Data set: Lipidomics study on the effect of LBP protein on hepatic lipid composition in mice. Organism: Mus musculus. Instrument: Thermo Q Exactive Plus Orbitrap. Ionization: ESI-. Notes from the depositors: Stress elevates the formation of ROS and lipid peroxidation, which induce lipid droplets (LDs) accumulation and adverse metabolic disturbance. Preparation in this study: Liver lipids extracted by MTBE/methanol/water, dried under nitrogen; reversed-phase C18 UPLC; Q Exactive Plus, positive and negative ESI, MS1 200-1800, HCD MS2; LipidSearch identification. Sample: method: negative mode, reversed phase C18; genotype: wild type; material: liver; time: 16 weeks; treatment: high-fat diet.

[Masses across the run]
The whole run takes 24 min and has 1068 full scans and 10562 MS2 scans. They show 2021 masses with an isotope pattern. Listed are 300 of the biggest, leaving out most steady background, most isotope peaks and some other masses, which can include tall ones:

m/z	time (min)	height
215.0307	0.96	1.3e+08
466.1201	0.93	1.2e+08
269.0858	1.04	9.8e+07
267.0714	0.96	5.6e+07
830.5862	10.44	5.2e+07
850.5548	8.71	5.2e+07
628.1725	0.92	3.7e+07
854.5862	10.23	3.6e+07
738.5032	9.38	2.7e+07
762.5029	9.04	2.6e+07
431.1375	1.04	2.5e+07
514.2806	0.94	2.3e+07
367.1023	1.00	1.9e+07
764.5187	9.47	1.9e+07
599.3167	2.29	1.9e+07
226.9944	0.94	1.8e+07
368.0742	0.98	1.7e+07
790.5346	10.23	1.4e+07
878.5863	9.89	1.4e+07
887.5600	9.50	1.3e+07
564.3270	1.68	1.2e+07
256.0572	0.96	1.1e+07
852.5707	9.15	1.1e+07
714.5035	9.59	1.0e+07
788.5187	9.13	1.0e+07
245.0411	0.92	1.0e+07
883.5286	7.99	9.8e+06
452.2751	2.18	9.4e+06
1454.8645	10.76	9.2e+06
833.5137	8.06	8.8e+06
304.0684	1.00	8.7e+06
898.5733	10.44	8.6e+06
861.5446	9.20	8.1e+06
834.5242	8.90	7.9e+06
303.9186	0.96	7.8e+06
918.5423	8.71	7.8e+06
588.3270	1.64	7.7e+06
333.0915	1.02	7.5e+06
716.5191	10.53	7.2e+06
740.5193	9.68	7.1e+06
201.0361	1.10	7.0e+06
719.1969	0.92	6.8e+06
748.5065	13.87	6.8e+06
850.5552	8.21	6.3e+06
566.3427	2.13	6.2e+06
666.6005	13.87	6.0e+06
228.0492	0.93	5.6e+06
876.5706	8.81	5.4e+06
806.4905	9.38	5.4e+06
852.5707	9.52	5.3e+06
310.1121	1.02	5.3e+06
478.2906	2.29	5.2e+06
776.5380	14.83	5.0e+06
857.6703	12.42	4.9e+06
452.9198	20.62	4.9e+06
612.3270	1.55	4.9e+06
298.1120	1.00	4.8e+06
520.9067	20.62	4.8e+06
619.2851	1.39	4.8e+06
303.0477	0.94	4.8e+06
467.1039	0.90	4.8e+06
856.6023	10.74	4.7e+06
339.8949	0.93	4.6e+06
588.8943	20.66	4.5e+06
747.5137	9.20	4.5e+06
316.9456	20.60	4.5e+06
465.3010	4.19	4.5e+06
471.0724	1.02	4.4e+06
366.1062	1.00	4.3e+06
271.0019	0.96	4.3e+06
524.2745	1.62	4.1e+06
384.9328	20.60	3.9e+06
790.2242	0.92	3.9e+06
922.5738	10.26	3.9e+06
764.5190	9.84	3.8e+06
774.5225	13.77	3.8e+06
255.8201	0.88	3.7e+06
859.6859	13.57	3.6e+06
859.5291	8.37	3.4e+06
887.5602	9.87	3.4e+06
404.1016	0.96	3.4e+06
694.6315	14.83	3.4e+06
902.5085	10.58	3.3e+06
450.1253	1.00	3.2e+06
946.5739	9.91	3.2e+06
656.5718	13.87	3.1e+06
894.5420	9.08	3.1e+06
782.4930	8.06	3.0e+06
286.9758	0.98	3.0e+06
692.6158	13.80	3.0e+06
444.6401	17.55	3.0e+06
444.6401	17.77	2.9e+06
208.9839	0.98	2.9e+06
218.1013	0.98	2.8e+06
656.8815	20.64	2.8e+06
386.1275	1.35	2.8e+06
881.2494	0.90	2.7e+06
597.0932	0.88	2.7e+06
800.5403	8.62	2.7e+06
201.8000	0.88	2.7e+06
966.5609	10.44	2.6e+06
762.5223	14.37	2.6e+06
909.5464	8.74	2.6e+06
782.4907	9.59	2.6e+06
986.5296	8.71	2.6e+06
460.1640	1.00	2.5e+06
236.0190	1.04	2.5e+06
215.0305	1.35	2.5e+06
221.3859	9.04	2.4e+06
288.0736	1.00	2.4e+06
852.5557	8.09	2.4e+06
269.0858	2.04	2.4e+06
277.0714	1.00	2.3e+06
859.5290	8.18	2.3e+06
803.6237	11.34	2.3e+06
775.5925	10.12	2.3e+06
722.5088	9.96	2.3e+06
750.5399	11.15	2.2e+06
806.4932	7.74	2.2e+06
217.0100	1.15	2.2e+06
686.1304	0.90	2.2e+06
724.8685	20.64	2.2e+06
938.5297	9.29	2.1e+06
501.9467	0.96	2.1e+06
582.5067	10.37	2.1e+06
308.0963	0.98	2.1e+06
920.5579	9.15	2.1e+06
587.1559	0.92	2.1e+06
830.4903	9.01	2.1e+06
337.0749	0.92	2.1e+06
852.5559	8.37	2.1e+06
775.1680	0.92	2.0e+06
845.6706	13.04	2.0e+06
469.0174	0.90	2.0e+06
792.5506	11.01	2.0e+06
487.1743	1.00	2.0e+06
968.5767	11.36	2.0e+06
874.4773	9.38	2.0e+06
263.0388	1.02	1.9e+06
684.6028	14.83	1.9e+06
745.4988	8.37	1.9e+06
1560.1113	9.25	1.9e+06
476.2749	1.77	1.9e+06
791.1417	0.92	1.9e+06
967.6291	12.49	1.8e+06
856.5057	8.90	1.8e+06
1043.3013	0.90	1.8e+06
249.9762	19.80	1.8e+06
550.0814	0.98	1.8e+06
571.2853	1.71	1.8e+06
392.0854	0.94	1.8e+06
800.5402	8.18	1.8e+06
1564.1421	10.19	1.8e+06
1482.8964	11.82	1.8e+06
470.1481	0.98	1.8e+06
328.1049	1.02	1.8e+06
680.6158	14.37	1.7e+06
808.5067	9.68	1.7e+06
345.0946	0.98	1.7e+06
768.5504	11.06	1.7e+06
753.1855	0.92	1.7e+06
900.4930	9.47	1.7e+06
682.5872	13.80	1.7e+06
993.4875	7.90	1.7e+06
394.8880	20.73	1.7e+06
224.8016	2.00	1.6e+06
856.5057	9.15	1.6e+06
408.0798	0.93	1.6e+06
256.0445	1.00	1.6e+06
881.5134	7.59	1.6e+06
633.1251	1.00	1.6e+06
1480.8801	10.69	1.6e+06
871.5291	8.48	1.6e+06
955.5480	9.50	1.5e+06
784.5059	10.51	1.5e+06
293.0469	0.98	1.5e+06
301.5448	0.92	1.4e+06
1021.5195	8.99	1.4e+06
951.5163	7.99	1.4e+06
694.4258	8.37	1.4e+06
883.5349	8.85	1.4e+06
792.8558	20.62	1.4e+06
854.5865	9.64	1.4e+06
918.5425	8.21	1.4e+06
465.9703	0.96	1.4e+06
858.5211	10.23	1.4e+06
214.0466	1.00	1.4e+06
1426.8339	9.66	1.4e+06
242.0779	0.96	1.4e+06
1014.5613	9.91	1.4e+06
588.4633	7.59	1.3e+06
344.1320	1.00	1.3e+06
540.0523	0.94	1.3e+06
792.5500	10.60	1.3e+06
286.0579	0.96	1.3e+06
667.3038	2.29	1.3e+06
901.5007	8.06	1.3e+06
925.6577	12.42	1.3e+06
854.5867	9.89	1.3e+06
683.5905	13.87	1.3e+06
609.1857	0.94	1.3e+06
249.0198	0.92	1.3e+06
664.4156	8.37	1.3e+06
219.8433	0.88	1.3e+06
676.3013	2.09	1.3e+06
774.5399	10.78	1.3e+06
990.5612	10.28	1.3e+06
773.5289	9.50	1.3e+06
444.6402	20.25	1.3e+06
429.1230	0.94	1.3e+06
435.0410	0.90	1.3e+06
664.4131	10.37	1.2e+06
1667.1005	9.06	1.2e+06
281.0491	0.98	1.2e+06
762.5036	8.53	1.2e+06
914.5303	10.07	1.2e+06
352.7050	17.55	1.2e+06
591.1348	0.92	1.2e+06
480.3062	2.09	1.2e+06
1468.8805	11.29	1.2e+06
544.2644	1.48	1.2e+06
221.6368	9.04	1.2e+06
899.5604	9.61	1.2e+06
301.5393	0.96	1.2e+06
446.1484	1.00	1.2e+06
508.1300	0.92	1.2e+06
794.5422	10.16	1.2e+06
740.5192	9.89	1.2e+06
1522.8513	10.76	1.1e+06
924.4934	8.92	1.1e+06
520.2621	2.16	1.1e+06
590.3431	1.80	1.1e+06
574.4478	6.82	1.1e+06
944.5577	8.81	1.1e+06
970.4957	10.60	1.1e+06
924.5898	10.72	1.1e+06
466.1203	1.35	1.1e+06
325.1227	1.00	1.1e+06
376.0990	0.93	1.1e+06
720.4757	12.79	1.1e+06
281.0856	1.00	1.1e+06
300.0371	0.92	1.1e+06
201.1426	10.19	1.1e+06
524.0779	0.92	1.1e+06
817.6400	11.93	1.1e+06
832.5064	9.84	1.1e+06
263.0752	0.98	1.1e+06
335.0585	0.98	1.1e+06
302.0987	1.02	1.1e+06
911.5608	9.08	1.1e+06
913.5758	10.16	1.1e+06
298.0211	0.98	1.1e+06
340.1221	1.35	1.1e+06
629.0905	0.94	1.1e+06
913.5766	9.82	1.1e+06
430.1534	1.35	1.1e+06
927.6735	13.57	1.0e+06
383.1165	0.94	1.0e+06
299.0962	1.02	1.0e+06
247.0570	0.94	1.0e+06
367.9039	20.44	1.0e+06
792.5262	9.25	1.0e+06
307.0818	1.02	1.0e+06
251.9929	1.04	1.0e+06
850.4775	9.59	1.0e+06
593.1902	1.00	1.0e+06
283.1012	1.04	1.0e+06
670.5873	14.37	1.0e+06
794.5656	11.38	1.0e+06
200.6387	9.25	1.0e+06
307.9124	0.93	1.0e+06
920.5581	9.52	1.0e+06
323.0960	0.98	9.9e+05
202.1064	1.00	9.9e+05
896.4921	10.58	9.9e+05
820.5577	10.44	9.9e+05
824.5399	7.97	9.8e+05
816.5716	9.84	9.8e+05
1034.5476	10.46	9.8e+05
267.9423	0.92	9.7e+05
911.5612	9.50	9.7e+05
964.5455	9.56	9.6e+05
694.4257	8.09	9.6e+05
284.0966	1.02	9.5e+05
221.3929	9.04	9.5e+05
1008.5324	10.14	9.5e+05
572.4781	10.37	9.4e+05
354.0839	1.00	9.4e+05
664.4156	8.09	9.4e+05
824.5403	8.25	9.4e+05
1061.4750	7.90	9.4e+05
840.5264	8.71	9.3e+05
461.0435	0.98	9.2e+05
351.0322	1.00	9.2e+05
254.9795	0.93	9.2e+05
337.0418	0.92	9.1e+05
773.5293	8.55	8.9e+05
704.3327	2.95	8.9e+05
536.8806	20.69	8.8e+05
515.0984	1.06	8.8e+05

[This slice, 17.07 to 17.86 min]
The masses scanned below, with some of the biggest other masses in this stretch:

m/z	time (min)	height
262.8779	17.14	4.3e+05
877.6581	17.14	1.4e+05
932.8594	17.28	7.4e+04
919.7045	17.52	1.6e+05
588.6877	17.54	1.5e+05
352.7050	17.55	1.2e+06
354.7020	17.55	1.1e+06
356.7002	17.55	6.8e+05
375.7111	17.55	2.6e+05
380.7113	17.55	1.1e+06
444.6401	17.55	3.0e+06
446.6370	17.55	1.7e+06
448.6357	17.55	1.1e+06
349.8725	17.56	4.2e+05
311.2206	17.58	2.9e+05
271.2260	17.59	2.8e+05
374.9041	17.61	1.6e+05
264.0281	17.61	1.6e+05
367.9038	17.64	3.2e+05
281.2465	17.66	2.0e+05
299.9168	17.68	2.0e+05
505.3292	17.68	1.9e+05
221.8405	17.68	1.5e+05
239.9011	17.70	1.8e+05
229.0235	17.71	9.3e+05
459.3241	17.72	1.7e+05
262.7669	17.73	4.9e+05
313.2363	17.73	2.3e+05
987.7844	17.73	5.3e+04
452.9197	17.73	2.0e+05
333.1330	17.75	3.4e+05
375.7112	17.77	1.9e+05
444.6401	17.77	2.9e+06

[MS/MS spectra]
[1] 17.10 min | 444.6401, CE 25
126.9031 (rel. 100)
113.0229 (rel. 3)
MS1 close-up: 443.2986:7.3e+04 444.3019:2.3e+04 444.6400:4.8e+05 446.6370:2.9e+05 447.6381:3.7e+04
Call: Likely inorganic or metal-containing ion.

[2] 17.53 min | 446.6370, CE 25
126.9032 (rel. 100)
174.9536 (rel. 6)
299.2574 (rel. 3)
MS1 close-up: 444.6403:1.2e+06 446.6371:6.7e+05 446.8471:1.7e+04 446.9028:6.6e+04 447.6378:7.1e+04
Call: Likely inorganic or metal-containing ion.

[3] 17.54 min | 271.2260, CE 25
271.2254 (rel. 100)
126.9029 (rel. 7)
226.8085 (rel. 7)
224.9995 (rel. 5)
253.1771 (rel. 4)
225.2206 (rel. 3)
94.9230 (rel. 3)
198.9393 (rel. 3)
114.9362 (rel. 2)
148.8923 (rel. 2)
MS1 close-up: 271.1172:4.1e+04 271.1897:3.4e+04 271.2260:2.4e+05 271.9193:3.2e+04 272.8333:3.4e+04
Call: The ion is C16H31O3-. This scan alone may not settle the call.

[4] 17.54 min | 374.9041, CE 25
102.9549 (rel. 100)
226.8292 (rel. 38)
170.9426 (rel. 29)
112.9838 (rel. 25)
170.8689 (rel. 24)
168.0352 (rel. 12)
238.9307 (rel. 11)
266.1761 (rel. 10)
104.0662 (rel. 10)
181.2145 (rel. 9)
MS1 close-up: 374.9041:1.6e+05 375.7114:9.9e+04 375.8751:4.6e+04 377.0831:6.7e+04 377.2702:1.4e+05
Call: Reads as salt cluster ion (C5H5O10ClNa5-).

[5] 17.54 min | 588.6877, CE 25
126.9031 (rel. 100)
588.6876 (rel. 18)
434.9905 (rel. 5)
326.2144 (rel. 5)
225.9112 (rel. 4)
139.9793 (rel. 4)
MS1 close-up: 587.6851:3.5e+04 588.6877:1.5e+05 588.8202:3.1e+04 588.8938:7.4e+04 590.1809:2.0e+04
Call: Likely inorganic or metal-containing ion.

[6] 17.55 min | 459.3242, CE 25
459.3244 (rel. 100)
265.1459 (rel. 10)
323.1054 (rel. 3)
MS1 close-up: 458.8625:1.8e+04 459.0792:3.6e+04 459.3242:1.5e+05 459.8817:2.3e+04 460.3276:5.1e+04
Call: Best ion formula, uncertain: C32H43O2-. Another ion of the same compound would help confirm this.

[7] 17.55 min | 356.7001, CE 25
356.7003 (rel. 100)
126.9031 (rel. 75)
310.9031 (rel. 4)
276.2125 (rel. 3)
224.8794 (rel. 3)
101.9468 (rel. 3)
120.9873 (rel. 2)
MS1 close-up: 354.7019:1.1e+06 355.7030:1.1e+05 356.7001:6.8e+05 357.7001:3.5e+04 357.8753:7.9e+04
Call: Likely inorganic or metal-containing ion.

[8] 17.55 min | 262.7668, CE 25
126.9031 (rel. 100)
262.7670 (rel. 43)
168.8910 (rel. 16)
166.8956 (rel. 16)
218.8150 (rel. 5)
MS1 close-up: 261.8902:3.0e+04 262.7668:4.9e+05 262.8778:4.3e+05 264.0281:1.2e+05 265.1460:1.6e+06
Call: Likely inorganic or metal-containing ion.

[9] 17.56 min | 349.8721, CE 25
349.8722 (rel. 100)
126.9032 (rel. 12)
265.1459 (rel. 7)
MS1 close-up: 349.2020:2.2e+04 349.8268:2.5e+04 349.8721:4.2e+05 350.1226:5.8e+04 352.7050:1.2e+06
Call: Likely inorganic or metal-containing ion. This scan alone may not settle the call.

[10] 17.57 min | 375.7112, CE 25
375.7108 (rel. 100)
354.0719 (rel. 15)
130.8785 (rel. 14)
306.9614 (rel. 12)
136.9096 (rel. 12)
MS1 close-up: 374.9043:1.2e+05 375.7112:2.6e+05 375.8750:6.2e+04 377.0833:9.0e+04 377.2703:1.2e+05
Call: Likely inorganic or metal-containing ion.

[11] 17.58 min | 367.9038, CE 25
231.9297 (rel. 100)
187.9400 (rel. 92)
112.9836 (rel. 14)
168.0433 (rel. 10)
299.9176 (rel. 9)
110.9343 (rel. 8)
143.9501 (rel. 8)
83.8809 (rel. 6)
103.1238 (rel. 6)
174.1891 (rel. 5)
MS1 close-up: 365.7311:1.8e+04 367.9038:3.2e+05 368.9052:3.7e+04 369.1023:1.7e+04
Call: Likely inorganic or metal-containing ion.

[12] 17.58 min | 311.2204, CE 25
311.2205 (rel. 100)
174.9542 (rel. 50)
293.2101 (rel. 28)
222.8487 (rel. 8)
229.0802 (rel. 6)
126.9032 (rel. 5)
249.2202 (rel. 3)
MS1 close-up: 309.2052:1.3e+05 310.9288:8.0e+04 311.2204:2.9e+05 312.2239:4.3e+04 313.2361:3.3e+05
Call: Best ion formula, uncertain: C18H31O4-.

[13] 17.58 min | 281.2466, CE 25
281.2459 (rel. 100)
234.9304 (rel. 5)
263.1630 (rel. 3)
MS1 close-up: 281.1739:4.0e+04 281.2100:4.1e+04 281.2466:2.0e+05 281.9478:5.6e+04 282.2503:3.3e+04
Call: Best ion formula, uncertain: C18H33O2-. This scan alone may not settle the call.

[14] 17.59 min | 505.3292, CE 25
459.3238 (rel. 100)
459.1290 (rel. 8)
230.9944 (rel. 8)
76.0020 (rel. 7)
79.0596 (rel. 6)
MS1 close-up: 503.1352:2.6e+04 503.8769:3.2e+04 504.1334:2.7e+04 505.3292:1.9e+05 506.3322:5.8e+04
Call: Best ion formula, uncertain: C33H45O4-.
Peak formulas, by exact mass:
  459.3238 C32H43O2- loss of CH2O2

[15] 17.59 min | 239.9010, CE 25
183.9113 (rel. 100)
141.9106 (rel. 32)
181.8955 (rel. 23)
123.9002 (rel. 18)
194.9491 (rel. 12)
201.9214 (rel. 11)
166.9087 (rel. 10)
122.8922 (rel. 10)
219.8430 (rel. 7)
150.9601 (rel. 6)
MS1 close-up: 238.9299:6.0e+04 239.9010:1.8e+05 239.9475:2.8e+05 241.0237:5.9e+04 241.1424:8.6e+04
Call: Likely inorganic or metal-containing ion. The spectrum may be mixed.

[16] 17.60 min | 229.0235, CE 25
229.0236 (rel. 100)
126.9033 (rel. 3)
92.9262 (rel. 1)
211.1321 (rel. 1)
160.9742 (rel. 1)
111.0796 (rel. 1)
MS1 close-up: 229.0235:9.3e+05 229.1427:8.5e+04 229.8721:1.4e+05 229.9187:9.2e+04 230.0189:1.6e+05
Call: Likely inorganic or metal-containing ion. This scan alone may not settle the call.

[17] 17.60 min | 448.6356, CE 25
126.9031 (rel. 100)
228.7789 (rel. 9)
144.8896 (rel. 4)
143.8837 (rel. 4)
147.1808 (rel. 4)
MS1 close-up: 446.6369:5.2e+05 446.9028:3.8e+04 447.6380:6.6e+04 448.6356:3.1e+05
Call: Likely inorganic or metal-containing ion.

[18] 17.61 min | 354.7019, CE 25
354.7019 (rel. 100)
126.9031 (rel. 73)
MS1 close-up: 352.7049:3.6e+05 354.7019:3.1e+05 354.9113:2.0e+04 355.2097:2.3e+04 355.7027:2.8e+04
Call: Likely inorganic or metal-containing ion.

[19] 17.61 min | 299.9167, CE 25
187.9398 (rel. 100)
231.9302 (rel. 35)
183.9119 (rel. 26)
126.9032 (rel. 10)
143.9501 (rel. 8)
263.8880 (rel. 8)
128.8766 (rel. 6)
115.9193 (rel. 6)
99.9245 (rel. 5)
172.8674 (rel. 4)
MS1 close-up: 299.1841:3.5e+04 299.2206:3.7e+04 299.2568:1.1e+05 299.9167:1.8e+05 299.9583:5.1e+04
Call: Likely inorganic or metal-containing ion.

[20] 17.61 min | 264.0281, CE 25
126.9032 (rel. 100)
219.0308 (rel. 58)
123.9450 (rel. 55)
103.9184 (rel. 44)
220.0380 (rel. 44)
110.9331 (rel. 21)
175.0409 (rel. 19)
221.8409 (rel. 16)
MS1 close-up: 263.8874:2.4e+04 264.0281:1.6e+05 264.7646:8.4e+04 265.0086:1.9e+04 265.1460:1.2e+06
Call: Likely inorganic or metal-containing ion.

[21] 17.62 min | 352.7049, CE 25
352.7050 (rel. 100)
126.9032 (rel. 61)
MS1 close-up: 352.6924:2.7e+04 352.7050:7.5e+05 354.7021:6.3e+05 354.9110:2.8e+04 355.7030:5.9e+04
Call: Likely inorganic or metal-containing ion.

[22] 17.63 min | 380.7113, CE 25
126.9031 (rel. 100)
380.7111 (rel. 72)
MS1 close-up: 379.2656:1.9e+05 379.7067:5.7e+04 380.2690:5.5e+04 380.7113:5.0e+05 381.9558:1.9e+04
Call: Likely inorganic or metal-containing ion.

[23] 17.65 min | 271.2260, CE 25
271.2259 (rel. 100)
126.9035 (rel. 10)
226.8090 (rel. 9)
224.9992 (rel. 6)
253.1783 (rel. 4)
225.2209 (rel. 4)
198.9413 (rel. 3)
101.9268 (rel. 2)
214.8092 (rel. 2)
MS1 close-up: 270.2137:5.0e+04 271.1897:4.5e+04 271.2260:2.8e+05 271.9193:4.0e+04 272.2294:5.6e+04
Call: The ion is C16H31O3-. This scan alone may not settle the call.

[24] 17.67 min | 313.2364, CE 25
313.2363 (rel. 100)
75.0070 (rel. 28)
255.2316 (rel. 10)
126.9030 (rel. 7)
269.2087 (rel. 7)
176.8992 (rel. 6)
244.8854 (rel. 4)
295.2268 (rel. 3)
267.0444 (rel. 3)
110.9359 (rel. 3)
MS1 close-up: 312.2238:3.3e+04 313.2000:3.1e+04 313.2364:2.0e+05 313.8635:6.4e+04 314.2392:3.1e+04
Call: Best ion formula, uncertain: C18H33O4-.

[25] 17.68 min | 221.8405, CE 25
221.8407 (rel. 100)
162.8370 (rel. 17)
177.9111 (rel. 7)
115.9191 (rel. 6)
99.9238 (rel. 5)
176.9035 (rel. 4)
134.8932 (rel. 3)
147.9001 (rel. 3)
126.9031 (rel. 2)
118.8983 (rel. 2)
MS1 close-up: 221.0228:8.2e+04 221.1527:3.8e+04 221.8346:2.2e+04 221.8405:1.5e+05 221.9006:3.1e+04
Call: Likely inorganic or metal-containing ion.

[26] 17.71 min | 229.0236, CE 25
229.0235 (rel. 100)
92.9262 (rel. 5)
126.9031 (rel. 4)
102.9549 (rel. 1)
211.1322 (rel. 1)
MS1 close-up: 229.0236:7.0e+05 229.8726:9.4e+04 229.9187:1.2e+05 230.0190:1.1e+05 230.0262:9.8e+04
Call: Likely inorganic or metal-containing ion.

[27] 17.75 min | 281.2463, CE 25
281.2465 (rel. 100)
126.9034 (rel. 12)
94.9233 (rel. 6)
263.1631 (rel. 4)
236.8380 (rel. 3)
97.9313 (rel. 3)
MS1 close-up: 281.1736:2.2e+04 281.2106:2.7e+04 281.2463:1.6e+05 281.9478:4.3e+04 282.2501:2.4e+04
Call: Best ion formula, uncertain: C18H33O2-.

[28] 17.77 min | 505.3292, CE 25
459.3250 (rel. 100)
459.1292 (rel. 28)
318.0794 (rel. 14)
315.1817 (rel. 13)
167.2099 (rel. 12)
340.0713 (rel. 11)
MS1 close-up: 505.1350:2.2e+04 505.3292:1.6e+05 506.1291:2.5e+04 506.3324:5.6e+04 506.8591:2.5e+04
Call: Best ion formula, uncertain: C33H45O4-.

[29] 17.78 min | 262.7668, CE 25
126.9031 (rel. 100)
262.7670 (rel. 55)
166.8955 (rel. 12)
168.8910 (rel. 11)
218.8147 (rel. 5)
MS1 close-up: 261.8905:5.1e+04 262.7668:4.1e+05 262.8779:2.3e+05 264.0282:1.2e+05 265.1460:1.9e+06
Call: Likely inorganic or metal-containing ion.

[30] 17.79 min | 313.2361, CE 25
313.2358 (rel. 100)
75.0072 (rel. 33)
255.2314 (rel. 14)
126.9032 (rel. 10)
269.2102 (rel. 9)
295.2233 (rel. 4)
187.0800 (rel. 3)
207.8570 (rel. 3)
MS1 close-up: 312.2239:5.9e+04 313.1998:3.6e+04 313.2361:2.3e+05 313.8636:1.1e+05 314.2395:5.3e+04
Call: Likely formula C18H34O4 ([M-H]-, ion C18H33O4-).
Structure candidates for C18H34O4 [M-H]-, most likely first:
  2-hexadecanoyloxyacetic acid, CCCCCCCCCCCCCCCC(=O)OCC(=O)O, p=47%
  not listed, p=53%
Peak formulas, by exact mass:
  313.2358 precursor
  269.2102 C16H29O3- loss of C2H4O
  255.2314 C16H31O2- loss of C2H2O2
  75.0072 C2H3O3-

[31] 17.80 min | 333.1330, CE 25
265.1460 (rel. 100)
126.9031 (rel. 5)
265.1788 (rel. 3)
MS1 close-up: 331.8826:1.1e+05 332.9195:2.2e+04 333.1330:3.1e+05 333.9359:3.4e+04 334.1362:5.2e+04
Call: [M-H+HCOONa]- of C12H26O4S; a weak lead is Dodecyl sulfate, CCCCCCCCCCCCOS(=O)(=O)O or something close to it. Another ion of the same compound would help confirm this.
Peak formulas, by exact mass:
  265.1460 C12H25O4S- loss of CHNaO2

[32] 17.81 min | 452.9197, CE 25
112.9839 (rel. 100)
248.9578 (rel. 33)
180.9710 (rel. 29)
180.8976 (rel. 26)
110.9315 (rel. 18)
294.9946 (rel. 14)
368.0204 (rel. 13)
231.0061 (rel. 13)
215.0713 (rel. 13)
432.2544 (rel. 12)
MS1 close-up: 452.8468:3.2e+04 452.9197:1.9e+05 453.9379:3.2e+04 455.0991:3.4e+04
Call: Likely inorganic or metal-containing ion.

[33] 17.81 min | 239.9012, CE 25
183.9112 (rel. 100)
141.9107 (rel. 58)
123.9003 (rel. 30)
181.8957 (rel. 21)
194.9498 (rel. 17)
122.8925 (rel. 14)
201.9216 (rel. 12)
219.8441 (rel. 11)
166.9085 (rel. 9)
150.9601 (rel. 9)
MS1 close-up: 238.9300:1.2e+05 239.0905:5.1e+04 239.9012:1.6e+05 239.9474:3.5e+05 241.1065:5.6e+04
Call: Likely inorganic or metal-containing ion. The spectrum may be mixed.

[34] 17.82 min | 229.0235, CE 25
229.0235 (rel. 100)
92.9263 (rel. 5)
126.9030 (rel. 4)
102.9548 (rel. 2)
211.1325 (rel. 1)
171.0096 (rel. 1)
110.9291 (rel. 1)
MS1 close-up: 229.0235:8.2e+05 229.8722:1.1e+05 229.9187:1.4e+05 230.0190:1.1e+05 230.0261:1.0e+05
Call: Likely inorganic or metal-containing ion.

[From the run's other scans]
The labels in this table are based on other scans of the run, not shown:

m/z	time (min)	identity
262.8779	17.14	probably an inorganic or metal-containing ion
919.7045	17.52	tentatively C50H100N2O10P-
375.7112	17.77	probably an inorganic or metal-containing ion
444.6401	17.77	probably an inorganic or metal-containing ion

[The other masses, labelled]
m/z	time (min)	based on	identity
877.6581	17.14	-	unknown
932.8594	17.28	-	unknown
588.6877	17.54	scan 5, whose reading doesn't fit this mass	unknown
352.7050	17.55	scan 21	probably an inorganic or metal-containing ion
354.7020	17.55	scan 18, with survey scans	probably an isotope peak of 352.7050
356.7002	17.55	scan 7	probably an inorganic or metal-containing ion
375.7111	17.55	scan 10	probably an inorganic or metal-containing ion
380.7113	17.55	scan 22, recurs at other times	probably an inorganic or metal-containing ion (perhaps background, or a peak's tail)
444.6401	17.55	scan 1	probably an inorganic or metal-containing ion
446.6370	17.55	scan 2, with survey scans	probably an isotope peak of 444.6401
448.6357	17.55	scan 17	probably an inorganic or metal-containing ion
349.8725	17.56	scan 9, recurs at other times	probably an inorganic or metal-containing ion (perhaps background, or a peak's tail)
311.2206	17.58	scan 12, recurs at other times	tentatively C18H31O4- (perhaps background, or a peak's tail)
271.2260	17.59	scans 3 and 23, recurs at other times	probably C16H31O3- (perhaps background, or a peak's tail)
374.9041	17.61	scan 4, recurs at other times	probably a salt cluster ion (perhaps background, or a peak's tail)
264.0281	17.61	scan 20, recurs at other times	probably an inorganic or metal-containing ion (perhaps background, or a peak's tail)
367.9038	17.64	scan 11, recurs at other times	probably an inorganic or metal-containing ion (perhaps background, or a peak's tail)
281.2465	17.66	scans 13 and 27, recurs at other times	tentatively C18H33O2- (perhaps background, or a peak's tail)
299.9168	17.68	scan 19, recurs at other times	probably an inorganic or metal-containing ion (perhaps background, or a peak's tail)
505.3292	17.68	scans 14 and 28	tentatively C33H45O4-
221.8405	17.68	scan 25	probably an inorganic or metal-containing ion
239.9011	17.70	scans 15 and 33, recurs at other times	probably an inorganic or metal-containing ion (perhaps background, or a peak's tail)
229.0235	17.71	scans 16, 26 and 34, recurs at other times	probably an inorganic or metal-containing ion (perhaps background, or a peak's tail)
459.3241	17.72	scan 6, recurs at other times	tentatively C32H43O2- (perhaps background, or a peak's tail)
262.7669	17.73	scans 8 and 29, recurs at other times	probably an inorganic or metal-containing ion (perhaps background, or a peak's tail)
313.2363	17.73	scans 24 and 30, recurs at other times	probably C18H34O4 [M-H]- (perhaps background, or a peak's tail)
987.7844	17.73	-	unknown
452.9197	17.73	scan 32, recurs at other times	probably an inorganic or metal-containing ion (perhaps background, or a peak's tail)
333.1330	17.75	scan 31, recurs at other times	tentatively Dodecyl sulfate or an isomer, C12H26O4S [M-H+HCOONa]-, usually a lab contaminant (perhaps background, or a peak's tail)